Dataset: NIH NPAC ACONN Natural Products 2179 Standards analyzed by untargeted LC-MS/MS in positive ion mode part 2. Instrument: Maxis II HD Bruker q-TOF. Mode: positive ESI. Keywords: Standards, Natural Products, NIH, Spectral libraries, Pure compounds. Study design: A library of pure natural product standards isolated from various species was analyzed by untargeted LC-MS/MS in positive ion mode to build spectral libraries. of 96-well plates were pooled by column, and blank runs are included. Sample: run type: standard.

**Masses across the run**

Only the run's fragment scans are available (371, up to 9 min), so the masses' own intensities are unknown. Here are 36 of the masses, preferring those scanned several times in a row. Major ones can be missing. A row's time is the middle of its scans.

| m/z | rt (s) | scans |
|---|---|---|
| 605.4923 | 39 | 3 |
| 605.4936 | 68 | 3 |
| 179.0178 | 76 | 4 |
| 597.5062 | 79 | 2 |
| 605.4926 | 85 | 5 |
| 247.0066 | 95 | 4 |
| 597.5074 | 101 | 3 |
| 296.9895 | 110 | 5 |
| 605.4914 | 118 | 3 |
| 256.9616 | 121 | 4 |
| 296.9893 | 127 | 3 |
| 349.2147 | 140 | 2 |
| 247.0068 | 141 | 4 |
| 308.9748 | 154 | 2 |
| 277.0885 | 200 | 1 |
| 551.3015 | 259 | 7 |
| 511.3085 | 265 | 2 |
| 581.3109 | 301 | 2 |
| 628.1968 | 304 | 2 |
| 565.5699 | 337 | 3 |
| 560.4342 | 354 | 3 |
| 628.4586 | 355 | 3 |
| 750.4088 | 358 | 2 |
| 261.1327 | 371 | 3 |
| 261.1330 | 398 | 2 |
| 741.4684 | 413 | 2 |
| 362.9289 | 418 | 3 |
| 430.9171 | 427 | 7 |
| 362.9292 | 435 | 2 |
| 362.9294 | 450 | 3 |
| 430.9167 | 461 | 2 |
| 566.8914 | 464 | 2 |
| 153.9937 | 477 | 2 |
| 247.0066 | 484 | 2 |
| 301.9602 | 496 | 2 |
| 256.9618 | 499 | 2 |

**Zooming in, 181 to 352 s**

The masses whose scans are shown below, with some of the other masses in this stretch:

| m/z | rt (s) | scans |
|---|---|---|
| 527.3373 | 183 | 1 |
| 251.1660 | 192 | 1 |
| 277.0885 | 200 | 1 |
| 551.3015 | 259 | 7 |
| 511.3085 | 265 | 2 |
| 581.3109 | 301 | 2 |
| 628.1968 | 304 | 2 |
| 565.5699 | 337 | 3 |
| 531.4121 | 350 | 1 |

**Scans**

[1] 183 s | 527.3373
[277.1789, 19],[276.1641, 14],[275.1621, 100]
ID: The ion is C30H48NaO6+.

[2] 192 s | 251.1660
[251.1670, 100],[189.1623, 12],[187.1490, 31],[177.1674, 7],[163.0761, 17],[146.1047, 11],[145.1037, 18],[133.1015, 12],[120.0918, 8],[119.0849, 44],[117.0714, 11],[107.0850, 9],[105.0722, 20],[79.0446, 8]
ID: The ion is C15H23O3+.

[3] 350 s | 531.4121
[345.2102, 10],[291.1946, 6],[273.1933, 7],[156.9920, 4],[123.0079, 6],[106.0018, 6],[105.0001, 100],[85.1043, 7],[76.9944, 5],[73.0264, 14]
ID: Likely formula C30H58O5S ([M+H]+, ion C30H59O5S+).

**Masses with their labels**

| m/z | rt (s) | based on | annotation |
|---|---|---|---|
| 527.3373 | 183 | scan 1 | C30H48NaO6+ |
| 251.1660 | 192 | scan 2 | C15H23O3+ |
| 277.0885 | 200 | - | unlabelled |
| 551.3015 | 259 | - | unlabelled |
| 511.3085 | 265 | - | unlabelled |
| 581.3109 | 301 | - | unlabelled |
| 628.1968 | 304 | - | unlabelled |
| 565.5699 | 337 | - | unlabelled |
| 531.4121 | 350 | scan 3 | probably C30H58O5S [M+H]+ |